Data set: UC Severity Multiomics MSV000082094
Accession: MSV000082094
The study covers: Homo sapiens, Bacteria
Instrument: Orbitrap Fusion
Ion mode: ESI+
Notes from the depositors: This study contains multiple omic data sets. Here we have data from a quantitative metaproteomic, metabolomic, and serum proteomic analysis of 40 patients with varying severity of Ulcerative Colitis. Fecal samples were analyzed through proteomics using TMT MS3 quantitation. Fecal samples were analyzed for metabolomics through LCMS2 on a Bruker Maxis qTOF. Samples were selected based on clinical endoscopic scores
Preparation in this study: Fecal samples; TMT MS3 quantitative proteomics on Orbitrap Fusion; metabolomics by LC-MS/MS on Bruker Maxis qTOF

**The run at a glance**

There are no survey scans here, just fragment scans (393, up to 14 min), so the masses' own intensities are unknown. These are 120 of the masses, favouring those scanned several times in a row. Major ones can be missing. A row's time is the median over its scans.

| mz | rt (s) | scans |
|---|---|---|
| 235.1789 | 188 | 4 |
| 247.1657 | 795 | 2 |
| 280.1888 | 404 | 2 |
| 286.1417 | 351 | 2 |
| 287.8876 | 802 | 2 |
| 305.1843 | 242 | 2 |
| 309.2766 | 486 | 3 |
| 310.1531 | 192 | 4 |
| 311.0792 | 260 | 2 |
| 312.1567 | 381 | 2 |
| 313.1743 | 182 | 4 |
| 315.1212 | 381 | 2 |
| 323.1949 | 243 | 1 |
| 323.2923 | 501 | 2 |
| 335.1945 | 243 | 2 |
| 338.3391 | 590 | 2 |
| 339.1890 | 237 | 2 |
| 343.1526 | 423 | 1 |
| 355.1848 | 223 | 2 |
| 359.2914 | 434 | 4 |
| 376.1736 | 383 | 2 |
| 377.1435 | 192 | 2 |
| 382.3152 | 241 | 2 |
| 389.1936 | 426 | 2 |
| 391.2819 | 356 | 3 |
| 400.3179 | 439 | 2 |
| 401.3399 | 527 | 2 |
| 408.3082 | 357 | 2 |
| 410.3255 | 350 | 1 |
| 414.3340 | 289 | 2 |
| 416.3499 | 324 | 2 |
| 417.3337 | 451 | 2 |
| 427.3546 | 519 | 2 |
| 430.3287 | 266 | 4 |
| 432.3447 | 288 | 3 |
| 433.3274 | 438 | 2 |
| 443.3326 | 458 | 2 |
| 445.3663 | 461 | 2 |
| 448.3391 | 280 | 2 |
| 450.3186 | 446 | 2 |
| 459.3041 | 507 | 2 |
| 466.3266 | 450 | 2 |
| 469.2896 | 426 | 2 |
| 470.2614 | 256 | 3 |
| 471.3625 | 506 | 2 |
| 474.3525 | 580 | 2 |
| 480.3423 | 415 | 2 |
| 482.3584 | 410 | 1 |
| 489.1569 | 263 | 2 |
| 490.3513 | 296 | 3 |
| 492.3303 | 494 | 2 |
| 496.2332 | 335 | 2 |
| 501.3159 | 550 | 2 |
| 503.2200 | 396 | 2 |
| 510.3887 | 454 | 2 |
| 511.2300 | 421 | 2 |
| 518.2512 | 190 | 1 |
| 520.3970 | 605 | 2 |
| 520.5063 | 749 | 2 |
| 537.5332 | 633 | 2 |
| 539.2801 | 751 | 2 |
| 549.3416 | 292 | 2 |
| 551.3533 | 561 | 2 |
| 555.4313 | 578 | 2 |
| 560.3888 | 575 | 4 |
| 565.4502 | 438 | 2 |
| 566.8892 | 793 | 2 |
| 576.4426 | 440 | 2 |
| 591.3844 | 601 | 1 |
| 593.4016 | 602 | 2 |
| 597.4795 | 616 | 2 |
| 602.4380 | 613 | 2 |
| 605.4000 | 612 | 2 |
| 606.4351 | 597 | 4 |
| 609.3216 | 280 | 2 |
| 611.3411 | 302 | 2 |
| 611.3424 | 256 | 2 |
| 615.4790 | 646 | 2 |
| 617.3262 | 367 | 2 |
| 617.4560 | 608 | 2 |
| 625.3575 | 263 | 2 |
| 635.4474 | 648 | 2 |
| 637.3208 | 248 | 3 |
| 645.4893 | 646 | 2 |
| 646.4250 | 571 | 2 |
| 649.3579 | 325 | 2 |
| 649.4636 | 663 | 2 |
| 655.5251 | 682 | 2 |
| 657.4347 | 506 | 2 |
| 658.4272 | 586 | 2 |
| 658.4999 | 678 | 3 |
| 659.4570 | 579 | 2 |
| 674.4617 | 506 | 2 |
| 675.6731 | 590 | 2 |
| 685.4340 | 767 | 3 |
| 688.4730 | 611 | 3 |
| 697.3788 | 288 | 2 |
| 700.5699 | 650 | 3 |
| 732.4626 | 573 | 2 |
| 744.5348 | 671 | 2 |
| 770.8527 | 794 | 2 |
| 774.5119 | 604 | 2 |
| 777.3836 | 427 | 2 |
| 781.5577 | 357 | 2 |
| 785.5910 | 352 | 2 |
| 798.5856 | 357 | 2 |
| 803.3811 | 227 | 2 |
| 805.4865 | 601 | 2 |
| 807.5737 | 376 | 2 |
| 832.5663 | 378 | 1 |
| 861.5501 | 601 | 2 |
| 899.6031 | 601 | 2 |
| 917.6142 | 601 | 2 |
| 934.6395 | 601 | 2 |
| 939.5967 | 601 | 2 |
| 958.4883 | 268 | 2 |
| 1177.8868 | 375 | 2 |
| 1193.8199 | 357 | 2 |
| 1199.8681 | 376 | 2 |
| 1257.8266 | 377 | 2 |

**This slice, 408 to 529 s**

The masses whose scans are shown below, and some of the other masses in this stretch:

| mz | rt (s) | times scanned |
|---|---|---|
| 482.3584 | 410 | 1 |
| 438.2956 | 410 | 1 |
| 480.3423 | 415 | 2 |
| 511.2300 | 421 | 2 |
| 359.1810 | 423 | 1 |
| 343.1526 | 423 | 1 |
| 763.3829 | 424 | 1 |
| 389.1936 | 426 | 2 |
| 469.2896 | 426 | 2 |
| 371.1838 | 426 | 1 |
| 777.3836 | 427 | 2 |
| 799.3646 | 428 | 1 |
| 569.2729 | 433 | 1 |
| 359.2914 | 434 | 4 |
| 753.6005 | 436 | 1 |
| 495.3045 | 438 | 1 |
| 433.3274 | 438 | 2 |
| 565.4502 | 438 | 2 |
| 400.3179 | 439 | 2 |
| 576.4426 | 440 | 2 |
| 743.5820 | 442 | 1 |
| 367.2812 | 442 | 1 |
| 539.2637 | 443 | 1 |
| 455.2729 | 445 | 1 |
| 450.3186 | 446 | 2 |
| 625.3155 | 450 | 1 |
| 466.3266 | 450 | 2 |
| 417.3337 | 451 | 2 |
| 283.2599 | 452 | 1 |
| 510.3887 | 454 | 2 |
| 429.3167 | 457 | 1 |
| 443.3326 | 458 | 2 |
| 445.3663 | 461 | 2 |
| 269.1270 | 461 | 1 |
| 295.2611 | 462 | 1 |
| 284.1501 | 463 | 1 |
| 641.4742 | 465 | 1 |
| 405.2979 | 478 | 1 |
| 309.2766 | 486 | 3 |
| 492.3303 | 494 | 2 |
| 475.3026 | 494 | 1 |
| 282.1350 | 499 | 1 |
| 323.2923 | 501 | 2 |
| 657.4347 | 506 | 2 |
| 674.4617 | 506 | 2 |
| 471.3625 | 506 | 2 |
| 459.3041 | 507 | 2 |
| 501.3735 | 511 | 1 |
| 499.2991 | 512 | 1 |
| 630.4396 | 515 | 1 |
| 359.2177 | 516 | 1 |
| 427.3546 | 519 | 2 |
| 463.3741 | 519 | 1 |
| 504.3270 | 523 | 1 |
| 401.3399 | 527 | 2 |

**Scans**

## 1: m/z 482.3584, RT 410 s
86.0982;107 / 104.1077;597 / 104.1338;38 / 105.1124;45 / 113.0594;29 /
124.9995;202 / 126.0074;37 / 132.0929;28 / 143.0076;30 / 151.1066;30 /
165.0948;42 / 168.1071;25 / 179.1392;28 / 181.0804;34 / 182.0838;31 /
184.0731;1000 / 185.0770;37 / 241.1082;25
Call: [M+H]+ of C24H52NO6P. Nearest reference: LPC O-16:0; the fit is partial. (ether lysophosphatidylcholine).
Annotated peaks:
m/z 104.1077 C5H14NO+
m/z 124.9995 C2H6O4P+

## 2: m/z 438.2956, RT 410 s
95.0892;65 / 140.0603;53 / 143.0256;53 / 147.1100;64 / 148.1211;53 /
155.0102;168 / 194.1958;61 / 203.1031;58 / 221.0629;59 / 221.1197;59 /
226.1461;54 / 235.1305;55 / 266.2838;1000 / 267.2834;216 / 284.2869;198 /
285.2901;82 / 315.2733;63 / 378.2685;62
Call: C21H45NO6P+; most likely C21H44NO6P as [M+H]+. No structure assigned. Likely class: Glycerophospholipids.
Annotated peaks:
m/z 155.0102 C3H8O5P+
m/z 235.1305 C14H19O3+
m/z 266.2838 C18H36N+

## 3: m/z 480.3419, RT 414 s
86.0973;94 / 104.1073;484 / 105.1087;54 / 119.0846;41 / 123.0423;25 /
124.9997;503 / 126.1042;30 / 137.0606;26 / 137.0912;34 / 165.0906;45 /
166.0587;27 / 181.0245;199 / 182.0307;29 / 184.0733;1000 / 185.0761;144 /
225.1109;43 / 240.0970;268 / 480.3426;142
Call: Ion formula C24H51NO6P+; adduct and structure open. Likely class: Glycerophospholipids.
Annotated peaks:
m/z 86.0973 C5H12N+
m/z 104.1073 C5H14NO+
m/z 119.0846 C9H11+
m/z 124.9997 C2H6O4P+
m/z 165.0906 C10H13O2+
m/z 181.0245 C5H10O5P+
m/z 240.0970 C8H19NO5P+
m/z 480.3426 C24H51NO6P+ precursor

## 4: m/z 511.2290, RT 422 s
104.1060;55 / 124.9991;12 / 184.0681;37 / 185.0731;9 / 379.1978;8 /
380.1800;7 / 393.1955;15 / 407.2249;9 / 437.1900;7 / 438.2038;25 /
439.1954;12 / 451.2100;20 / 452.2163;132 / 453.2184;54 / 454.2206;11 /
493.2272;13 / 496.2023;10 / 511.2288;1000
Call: Tentative composition C27H36NaO8+.

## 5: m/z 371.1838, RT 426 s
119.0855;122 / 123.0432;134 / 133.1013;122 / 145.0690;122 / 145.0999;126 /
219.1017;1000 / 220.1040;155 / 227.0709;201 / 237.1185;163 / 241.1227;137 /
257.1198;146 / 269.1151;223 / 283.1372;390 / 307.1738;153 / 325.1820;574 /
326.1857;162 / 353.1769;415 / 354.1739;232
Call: Ion formula C22H27O5+; adduct and structure open.
Annotated peaks:
m/z 119.0855 C9H11+
m/z 123.0432 C7H7O2+
m/z 133.1013 C10H13+
m/z 145.0999 C11H13+
m/z 219.1017 C13H15O3+
m/z 227.0709 C14H11O3+
m/z 241.1227 C16H17O2+
m/z 269.1151 C17H17O3+
m/z 353.1769 C22H25O4+

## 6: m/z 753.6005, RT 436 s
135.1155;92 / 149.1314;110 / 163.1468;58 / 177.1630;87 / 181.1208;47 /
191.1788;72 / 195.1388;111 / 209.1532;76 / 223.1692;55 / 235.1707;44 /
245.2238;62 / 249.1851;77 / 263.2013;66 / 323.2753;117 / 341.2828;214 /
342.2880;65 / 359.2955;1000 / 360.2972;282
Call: Ion formula C48H81O6+; adduct and structure open. Likely class: Steroids and steroid derivatives.
Annotated peaks:
m/z 135.1155 C10H15+
m/z 149.1314 C11H17+
m/z 163.1468 C12H19+
m/z 177.1630 C13H21+
m/z 181.1208 C11H17O2+
m/z 191.1788 C14H23+
m/z 195.1388 C12H19O2+
m/z 209.1532 C13H21O2+
m/z 223.1692 C14H23O2+
m/z 235.1707 C15H23O2+
m/z 245.2238 C18H29+
m/z 249.1851 C16H25O2+
m/z 263.2013 C17H27O2+
m/z 323.2753 C24H35+
m/z 341.2828 C24H37O+
m/z 359.2955 C24H39O2+

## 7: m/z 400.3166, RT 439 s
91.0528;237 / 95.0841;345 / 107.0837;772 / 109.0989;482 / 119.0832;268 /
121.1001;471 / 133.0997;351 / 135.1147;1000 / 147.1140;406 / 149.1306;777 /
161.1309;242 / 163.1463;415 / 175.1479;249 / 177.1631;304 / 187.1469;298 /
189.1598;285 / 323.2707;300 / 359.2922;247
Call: Tentative composition C26H42NO2+. Another ion of the same compound would help confirm this.
Annotated peaks:
m/z 91.0528 C7H7+
m/z 95.0841 C7H11+
m/z 107.0837 C8H11+
m/z 121.1001 C9H13+
m/z 133.0997 C10H13+
m/z 135.1147 C10H15+
m/z 149.1306 C11H17+
m/z 161.1309 C12H17+
m/z 163.1463 C12H19+
m/z 175.1479 C13H19+
m/z 177.1631 C13H21+
m/z 187.1469 C14H19+
m/z 323.2707 C24H35+
m/z 359.2922 C24H39O2+

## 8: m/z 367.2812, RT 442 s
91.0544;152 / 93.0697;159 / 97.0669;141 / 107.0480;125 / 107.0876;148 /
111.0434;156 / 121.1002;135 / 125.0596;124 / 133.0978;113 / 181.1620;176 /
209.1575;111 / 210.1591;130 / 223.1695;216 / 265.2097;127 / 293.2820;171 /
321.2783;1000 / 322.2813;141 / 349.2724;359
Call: Ion formula C22H39O4+; adduct and structure open.
Annotated peaks:
m/z 91.0544 C7H7+
m/z 93.0697 C7H9+
m/z 107.0480 C7H7O+
m/z 111.0434 C6H7O2+
m/z 121.1002 C9H13+
m/z 125.0596 C7H9O2+
m/z 223.1695 C14H23O2+
m/z 293.2820 C20H37O+
m/z 321.2783 C21H37O2+
m/z 349.2724 C22H37O3+

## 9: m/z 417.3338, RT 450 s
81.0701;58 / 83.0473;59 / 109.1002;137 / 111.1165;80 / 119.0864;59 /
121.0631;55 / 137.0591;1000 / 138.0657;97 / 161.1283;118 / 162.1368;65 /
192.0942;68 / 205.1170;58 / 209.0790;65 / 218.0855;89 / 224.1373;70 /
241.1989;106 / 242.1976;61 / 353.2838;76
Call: Tentative composition C27H45O3+.
Annotated peaks:
m/z 81.0701 C6H9+
m/z 83.0473 C5H7O+
m/z 109.1002 C8H13+
m/z 111.1165 C8H15+
m/z 119.0864 C9H11+
m/z 121.0631 C8H9O+
m/z 137.0591 C8H9O2+
m/z 353.2838 C25H37O+

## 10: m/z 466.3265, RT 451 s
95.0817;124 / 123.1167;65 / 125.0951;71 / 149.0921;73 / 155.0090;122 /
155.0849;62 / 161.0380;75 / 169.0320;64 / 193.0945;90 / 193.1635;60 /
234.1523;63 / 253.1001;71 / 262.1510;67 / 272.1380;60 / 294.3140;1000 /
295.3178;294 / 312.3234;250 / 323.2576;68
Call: Likely the lipid LPE O-18:1 (C23H48NO6P, [M+H]+).
Annotated peaks:
m/z 123.1167 C9H15+
m/z 125.0951 C8H13O+
m/z 155.0090 C3H8O5P+
m/z 155.0849 C12H11+
m/z 294.3140 C20H40N+
m/z 312.3234 C20H42NO+
m/z 323.2576 C20H35O3+

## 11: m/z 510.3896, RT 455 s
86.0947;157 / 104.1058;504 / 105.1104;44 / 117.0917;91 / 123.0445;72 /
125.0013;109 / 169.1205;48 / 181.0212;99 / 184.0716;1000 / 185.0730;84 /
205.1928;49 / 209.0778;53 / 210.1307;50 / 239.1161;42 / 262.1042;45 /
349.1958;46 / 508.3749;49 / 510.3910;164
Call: Likely the lipid LPC O-18:0 (C26H56NO6P, [M+H]+).
Annotated peaks:
m/z 86.0947 C5H12N+
m/z 104.1058 C5H14NO+
m/z 117.0917 C6H13O2+
m/z 123.0445 C7H7O2+
m/z 169.1205 C10H17O2+
m/z 184.0716 C5H15NO4P+
m/z 205.1928 C15H25+
m/z 510.3910 C26H57NO6P+ precursor

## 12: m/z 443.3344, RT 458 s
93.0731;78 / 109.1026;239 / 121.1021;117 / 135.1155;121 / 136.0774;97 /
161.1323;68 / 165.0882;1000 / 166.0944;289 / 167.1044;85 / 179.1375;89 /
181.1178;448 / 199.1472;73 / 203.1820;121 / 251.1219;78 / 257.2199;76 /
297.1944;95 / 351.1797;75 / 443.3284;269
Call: By mass alone: 161.1323 C12H17+, 121.1021 C9H13+.

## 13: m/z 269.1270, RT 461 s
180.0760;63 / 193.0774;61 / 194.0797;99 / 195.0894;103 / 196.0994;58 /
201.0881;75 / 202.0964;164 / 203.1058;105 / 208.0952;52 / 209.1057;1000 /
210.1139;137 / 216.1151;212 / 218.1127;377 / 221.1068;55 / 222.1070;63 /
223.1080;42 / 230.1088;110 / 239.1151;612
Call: Mass differences fit CH2O to 239.1151, C2H4O2 to 209.1057.

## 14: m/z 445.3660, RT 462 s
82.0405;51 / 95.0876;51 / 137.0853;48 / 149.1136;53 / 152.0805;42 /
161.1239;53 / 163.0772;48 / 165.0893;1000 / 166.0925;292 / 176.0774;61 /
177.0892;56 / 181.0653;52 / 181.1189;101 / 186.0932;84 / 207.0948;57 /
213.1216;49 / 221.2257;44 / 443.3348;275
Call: C29H49O3+; most likely C29H48O3 as [M+H]+. No structure assigned. Likely class: Prenol lipids.
Annotated peaks:
m/z 165.0893 C10H13O2+
m/z 177.0892 C11H13O2+
m/z 221.2257 C16H29+
Candidates for C29H48O3 [M+H]+, with the chance of each:
Cc1c(C)c2c(c(C)c1O)CCC(C)(CCCC(C)CCCC(C)CCCC(C)C=O)O2 (in silico) 0.08
Cc1c(C)c2c(c(C)c1O)CC(=O)C(C)(CCCC(C)CCCC(C)CCCC(C)C)O2 0.04
Cc1c(C)c2c(c(C)c1O)CCC(C)(CCCC(C)CCCC(C)CCCC1(C)CO1)O2 (in silico) 0.04
none of these 0.84

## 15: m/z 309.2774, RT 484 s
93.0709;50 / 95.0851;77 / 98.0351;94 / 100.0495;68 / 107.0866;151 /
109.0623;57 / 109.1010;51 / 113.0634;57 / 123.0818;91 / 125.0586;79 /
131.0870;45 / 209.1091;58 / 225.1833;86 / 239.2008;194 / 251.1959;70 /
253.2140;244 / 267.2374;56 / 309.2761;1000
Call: Tentative composition C20H37O2+.

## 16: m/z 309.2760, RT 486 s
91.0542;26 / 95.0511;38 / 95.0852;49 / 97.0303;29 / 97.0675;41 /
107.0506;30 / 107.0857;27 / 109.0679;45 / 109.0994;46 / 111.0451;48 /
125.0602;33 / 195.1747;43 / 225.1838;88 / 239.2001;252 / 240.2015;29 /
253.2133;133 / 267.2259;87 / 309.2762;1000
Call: Tentative composition C20H37O2+. A better scan would help confirm this.
Annotated peaks:
m/z 91.0542 C7H7+
m/z 95.0852 C7H11+
m/z 107.0857 C8H11+
m/z 109.0994 C8H13+
m/z 111.0451 C6H7O2+
m/z 125.0602 C7H9O2+
m/z 195.1747 C13H23O+
m/z 225.1838 C14H25O2+
m/z 239.2001 C15H27O2+
m/z 253.2133 C16H29O2+
m/z 309.2762 C20H37O2+ precursor

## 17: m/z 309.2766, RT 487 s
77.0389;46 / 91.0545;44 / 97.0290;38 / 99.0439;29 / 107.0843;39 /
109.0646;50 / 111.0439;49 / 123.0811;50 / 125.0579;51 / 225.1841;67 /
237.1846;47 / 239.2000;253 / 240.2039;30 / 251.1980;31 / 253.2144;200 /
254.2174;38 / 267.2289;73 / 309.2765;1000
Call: Tentative composition C20H37O2+. A better scan would help confirm this.
Annotated peaks:
m/z 77.0389 C6H5+
m/z 91.0545 C7H7+
m/z 97.0290 C5H5O2+
m/z 99.0439 C5H7O2+
m/z 107.0843 C8H11+
m/z 109.0646 C7H9O+
m/z 111.0439 C6H7O2+
m/z 123.0811 C8H11O+
m/z 125.0579 C7H9O2+
m/z 225.1841 C14H25O2+
m/z 237.1846 C15H25O2+
m/z 239.2000 C15H27O2+
m/z 251.1980 C16H27O2+
m/z 253.2144 C16H29O2+
m/z 267.2289 C17H31O2+
m/z 309.2765 C20H37O2+ precursor

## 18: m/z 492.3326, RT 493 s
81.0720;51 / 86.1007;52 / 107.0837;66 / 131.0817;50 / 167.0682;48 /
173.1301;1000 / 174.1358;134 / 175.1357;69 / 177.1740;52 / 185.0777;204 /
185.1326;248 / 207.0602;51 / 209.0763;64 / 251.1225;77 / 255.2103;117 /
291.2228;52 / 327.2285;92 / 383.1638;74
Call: Tentative composition C28H46NO6+. A better scan would help confirm this.
Annotated peaks:
m/z 107.0837 C8H11+
m/z 167.0682 C9H11O3+
m/z 173.1301 C13H17+
m/z 185.1326 C14H17+
m/z 255.2103 C19H27+
m/z 327.2285 C22H31O2+

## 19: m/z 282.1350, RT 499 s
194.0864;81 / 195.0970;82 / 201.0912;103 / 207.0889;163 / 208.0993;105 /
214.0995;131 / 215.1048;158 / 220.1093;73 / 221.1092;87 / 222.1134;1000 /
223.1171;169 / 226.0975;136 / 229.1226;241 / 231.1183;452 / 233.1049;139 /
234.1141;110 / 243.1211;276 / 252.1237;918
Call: Mass differences fit CH2O to 252.1237, C2H4O2 to 222.1134.

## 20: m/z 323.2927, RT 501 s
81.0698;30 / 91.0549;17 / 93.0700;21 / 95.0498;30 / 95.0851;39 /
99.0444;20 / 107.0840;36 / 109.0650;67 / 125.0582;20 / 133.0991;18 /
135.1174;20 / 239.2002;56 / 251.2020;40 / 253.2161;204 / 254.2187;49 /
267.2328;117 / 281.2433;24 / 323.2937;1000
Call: Mass differences fit C4H8 to 267.2328. Formula candidates: C21H39O2+, score 0.78. Under C21H39O2+: assigned ions: 267.2328 C17H31O2+, 253.2161 C16H29O2+, 251.2020 C16H27O2+, 239.2002 C15H27O2+, 135.1174 C10H15+, 133.0991 C10H13+, 125.0582 C7H9O2+, 109.0650 C7H9O+, 107.0840 C8H11+, 99.0444 C5H7O2+, 95.0851 C7H11+, 95.0498 C6H7O+, 93.0700 C7H9+, 91.0549 C7H7+, 81.0698 C6H9+.

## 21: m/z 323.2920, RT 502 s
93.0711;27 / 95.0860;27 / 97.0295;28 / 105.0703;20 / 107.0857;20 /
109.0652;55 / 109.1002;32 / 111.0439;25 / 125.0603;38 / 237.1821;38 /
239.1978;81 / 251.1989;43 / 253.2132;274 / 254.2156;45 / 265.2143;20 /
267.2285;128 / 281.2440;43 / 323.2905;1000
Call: Mass differences fit C3H6 to 281.2440, C4H8 to 267.2285. Formula candidates: C21H39O2+, score 0.77. Under C21H39O2+: assigned product ions: 281.2440 C18H33O2+, 267.2285 C17H31O2+, 265.2143 C17H29O2+, 253.2132 C16H29O2+, 251.1989 C16H27O2+, 239.1978 C15H27O2+, 237.1821 C15H25O2+, 125.0603 C7H9O2+, 111.0439 C6H7O2+, 109.1002 C8H13+, 109.0652 C7H9O+, 107.0857 C8H11+, 105.0703 C8H9+, 97.0295 C5H5O2+, 95.0860 C7H11+, 93.0711 C7H9+.

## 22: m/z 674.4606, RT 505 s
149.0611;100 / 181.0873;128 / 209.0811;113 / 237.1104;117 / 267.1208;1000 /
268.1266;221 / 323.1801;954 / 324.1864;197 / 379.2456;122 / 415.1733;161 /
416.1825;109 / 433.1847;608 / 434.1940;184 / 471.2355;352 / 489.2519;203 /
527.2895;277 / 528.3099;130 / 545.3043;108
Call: Likely CC(C)(C)c1cc(CCC(=O)OCC(CO)(CO)COC(=O)CCc2cc(C(C)(C)C)c(O)c(C(C)(C)C)c2)cc(C(C)(C)C)c1O (C39H60O8, [M+NH4]+).
Annotated peaks:
m/z 209.0811 C11H13O4+
m/z 237.1104 C13H17O4+
m/z 267.1208 C14H19O5+
m/z 323.1801 C25H23+
m/z 379.2456 C22H35O5+
m/z 433.1847 C23H29O8+
m/z 545.3043 C31H45O8+
Candidates for C39H60O8 [M+NH4]+, with the chance of each:
CC(C)(C)c1cc(CCC(=O)OCC(CO)(CO)COC(=O)CCc2cc(C(C)(C)C)c(O)c(C(C)(C)C)c2)cc(C(C)(C)C)c1O 0.75
none of these 0.25

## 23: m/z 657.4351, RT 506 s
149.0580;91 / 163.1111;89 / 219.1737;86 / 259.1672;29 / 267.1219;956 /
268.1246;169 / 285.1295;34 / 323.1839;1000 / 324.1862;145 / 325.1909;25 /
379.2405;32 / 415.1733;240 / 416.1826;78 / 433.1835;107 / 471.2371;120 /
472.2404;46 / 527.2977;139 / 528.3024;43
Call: Elutes with scan 22, and the two masses fit one molecule, C39H60O8, as [M+NH4]+ there and [M+H]+ here. Tentatively CC(C)(C)c1cc(CCC(=O)OCC(CO)(CO)COC(=O)CCc2cc(C(C)(C)C)c(O)c(C(C)(C)C)c2)cc(C(C)(C)C)c1O (C39H60O8, [M+H]+). Likely class: Benzene and substituted derivatives.
Annotated peaks:
m/z 149.0580 C9H9O2+
m/z 163.1111 C11H15O+
m/z 219.1737 C15H23O+
m/z 267.1219 C14H19O5+
m/z 323.1839 C18H27O5+
m/z 415.1733 C23H27O7+
m/z 433.1835 C23H29O8+
m/z 471.2371 C27H35O7+
m/z 527.2977 C31H43O7+
Candidates for C39H60O8 [M+H]+, with the chance of each:
CC(C)(C)c1cc(CCC(=O)OCC(CO)(CO)COC(=O)CCc2cc(C(C)(C)C)c(O)c(C(C)(C)C)c2)cc(C(C)(C)C)c1O 0.64
CC(C)(C)c1cc(CCC(=O)OCC(C)(COC(=O)CCc2cc(C(C)(C)C)c(O)c(C(C)(C)C)c2)C(O)O)cc(C(C)(C)C)c1O 0.07
none of these 0.29

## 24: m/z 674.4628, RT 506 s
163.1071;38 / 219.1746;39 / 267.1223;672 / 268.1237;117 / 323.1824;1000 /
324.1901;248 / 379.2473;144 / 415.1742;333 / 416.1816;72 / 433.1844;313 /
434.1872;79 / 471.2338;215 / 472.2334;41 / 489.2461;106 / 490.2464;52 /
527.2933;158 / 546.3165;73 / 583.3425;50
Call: Likely CC(C)(C)c1cc(CCC(=O)OCC(CO)(CO)COC(=O)CCc2cc(C(C)(C)C)c(O)c(C(C)(C)C)c2)cc(C(C)(C)C)c1O (C39H60O8, [M+NH4]+).
Annotated peaks:
m/z 267.1223 C14H19O5+
m/z 323.1824 C18H27O5+
m/z 379.2473 C22H35O5+
m/z 433.1844 C23H29O8+
m/z 489.2461 C27H37O8+
Candidates for C39H60O8 [M+NH4]+, with the chance of each:
CC(C)(C)c1cc(CCC(=O)OCC(CO)(CO)COC(=O)CCc2cc(C(C)(C)C)c(O)c(C(C)(C)C)c2)cc(C(C)(C)C)c1O 0.77
none of these 0.23

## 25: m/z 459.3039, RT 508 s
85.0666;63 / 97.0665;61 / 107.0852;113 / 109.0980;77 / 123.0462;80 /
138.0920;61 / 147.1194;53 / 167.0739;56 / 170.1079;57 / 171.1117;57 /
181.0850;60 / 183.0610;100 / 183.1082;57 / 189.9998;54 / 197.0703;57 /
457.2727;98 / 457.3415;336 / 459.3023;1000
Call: By mass alone: 138.0920 C8H12NO+.

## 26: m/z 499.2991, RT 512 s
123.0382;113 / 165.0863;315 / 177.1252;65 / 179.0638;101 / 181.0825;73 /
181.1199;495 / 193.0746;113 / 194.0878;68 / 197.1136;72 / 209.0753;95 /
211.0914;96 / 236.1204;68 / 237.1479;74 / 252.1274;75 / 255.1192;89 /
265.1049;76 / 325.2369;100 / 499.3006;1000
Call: Tentative composition C28H44NaO6+. The call may need more than this one scan.
Annotated peaks:
m/z 165.0863 C8H14NaO2+
m/z 181.0825 C8H14NaO3+
m/z 197.1136 C9H18NaO3+
m/z 211.0914 C9H16NaO4+
m/z 237.1479 C14H21O3+
m/z 499.3006 C28H44NaO6+ precursor

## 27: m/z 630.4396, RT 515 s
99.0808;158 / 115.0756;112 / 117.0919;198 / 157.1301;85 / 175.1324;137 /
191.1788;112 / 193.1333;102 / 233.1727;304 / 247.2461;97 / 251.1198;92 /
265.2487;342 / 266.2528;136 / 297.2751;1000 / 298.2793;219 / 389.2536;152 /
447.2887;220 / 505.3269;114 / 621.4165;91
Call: By mass alone: 117.0919 C6H13O2+.

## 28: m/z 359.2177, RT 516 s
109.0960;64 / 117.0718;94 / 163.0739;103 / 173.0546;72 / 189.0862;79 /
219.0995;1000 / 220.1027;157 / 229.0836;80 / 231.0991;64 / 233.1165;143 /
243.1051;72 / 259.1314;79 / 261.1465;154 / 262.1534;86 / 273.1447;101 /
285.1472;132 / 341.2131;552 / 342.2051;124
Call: C22H31O4+; most likely C22H30O4 as [M+H]+. No structure assigned.
Annotated peaks:
m/z 163.0739 C10H11O2+
m/z 219.0995 C13H15O3+
m/z 229.0836 C14H13O3+
m/z 231.0991 C14H15O3+
m/z 233.1165 C14H17O3+
m/z 259.1314 C16H19O3+
m/z 261.1465 C16H21O3+
m/z 273.1447 C17H21O3+
m/z 285.1472 C18H21O3+
m/z 341.2131 C22H29O3+
Candidates, with the chance of each:
Cannabidiolic acid, C=C(C)C1CCC(C)=CC1c1c(O)cc(CCCCC)c(C(=O)O)c1O as [M+H]+ 0.38
C=C(C)C(O)CCC(C)=CCc1c(O)cc(CCCCC)c(C(=O)O)c1O as [M+H-H2O]+ 0.05
none of these 0.57

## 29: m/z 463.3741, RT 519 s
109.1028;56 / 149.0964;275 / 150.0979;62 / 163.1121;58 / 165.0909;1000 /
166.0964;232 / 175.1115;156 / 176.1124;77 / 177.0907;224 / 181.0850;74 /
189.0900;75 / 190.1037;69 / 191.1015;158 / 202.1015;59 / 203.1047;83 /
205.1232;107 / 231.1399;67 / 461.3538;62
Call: C29H51O4+; most likely C29H50O4 as [M+H]+. No structure assigned. Likely class: Prenol lipids.
Annotated peaks:
m/z 149.0964 C10H13O+
m/z 163.1121 C11H15O+
m/z 165.0909 C10H13O2+
m/z 175.1115 C12H15O+
m/z 177.0907 C11H13O2+
m/z 181.0850 C10H13O3+
m/z 189.0900 C12H13O2+
m/z 203.1047 C13H15O2+
m/z 205.1232 C13H17O2+
Candidates for C29H50O4 [M+H]+, with the chance of each:
Cc1c(C)c2c(c(C)c1O)CCC(C)(CCCC(C)CCCC(C)(O)CCCC(C)(C)O)O2 0.22
Cc1c(C)c2c(c(C)c1O)CCC(C)(CCCC(C)CC(O)CC(C)CCCC(C)(C)O)O2 0.05
CC1=C(C)C(=O)C(CCC(C)(O)CCCC(C)CCCC(C)CCCC(C)CO)=C(C)C1=O 0.04
none of these 0.69

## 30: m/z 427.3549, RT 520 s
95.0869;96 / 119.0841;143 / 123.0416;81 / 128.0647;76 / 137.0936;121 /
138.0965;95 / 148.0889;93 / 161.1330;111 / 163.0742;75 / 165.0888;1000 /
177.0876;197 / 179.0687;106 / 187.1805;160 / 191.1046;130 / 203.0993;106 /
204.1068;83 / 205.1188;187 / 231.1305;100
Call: Tentative composition C29H47O2+.
Annotated peaks:
m/z 119.0841 C9H11+
m/z 161.1330 C12H17+
m/z 163.0742 C10H11O2+
m/z 165.0888 C10H13O2+
m/z 191.1046 C12H15O2+
Candidates for C29H46O2 [M+H]+, with the chance of each:
CC(C)=CCCC(C)=CCCC(C)CCCC1(C)CCc2c(C)c(O)c(C)c(C)c2O1 0.10
CC(C)=CCCC(C)CCCC(C)=CCCC1(C)CCc2c(C)c(O)c(C)c(C)c2O1 (in silico) 0.04
none of these 0.86

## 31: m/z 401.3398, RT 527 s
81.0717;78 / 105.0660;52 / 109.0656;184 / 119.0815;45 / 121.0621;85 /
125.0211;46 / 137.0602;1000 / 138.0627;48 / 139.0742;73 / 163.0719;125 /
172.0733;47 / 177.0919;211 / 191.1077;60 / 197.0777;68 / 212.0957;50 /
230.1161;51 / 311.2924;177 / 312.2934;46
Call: Ion formula C27H45O2+; adduct and structure open. A better scan would help confirm this.
Annotated peaks:
m/z 109.0656 C7H9O+
m/z 137.0602 C8H9O2+
m/z 139.0742 C8H11O2+
m/z 177.0919 C11H13O2+
m/z 191.1077 C12H15O2+
m/z 311.2924 C20H39O2+
Candidates for C27H44O2 [M+H]+, with the chance of each:
CC(=CCCC1(C)CCc2cc(O)cc(C)c2O1)CCCC(C)CCCC(C)C 0.39
2,8-dimethyl-2-(2,8,12-trimethyltridecyl)chromen-6-ol, Cc1cc(O)cc2c1OC(C)(CC(C)CCCCCC(C)CCCC(C)C)C=C2 0.03
none of these 0.58

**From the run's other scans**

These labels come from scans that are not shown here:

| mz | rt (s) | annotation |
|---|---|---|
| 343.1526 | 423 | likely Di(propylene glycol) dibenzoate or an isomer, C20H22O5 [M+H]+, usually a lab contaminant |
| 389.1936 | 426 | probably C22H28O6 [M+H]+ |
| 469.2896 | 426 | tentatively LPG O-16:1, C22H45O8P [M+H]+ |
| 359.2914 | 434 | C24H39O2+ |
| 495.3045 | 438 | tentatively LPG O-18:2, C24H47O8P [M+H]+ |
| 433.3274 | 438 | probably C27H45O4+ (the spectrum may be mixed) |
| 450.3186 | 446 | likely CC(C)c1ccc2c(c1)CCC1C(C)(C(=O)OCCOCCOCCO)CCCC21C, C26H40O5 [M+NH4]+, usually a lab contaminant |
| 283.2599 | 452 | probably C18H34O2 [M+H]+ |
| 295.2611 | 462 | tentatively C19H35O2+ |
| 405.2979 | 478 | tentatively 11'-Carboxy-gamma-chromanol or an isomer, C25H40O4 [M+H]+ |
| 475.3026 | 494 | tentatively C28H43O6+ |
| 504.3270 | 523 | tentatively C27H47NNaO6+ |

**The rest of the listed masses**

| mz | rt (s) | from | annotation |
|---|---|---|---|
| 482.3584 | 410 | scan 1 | tentatively LPC O-16:0 or an isomer, C24H52NO6P [M+H]+ |
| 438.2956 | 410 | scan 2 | probably C21H44NO6P [M+H]+ |
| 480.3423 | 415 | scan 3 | C24H51NO6P+ |
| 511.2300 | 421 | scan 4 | tentatively C27H36NaO8+ |
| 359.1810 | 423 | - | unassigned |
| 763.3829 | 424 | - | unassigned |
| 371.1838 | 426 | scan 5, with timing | probably [M+H-H2O]+ of the molecule that gives 389.1936 (C22H28O6) |
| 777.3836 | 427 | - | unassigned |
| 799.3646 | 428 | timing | probably [2M+Na]+ of the molecule that gives 389.1936 (C22H28O6) |
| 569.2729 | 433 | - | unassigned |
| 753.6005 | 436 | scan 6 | C48H81O6+ |
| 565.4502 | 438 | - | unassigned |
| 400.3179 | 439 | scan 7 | tentatively C26H42NO2+ |
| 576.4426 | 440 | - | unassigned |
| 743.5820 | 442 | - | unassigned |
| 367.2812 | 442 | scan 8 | C22H39O4+ |
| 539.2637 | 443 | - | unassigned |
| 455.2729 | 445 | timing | probably [M+Na]+ of the molecule that gives 450.3186 (C26H40O5), usually a lab contaminant |
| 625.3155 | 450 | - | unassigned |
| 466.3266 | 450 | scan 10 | likely LPE O-18:1, C23H48NO6P [M+H]+ |
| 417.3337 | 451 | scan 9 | tentatively C27H45O3+ |
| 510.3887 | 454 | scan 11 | likely LPC O-18:0, C26H56NO6P [M+H]+ |
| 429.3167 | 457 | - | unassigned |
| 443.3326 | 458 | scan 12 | unassigned |
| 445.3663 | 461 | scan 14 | probably C29H48O3 [M+H]+ |
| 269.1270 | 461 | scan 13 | unassigned |
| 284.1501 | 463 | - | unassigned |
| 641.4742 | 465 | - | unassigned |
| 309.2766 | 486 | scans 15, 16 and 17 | tentatively C20H37O2+ |
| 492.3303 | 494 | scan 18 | tentatively C28H46NO6+ |
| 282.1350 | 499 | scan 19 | unassigned |
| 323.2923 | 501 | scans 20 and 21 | unassigned |
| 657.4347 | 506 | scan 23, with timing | probably [M+H]+ of the molecule that gives 674.4617 (C39H60O8), usually a lab contaminant |
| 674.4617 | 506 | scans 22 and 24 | likely CC(C)(C)c1cc(CCC(=O)OCC(CO)(CO)COC(=O)CCc2cc(C(C)(C)C)c(O)c(C(C)(C)C)c2)cc(C(C)(C)C)c1O, C39H60O8 [M+NH4]+, usually a lab contaminant |
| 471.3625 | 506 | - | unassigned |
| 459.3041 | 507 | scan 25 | unassigned |
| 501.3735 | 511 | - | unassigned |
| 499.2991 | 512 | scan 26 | tentatively C28H44NaO6+ |
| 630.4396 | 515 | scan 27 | unassigned |
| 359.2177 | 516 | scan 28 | probably C22H30O4 [M+H]+ |
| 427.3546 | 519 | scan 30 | tentatively C29H47O2+ |
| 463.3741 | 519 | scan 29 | probably C29H50O4 [M+H]+ |
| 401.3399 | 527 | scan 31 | probably C27H45O2+ |

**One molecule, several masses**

- At 426 s, 3 masses probably come from one molecule, C22H28O6: 389.1936 [M+H]+, 371.1838 [M+H-H2O]+ and 799.3646 [2M+Na]+.
- At 446 s, 2 masses probably come from one molecule, likely CC(C)c1ccc2c(c1)CCC1C(C)(C(=O)OCCOCCOCCO)CCCC21C (C26H40O5), usually a lab contaminant: 450.3186 [M+NH4]+ and 455.2729 [M+Na]+.
- At 506 s, 2 masses probably come from one molecule, likely CC(C)(C)c1cc(CCC(=O)OCC(CO)(CO)COC(=O)CCc2cc(C(C)(C)C)c(O)c(C(C)(C)C)c2)cc(C(C)(C)C)c1O (C39H60O8), usually a lab contaminant: 674.4617 [M+NH4]+ and 657.4347 [M+H]+.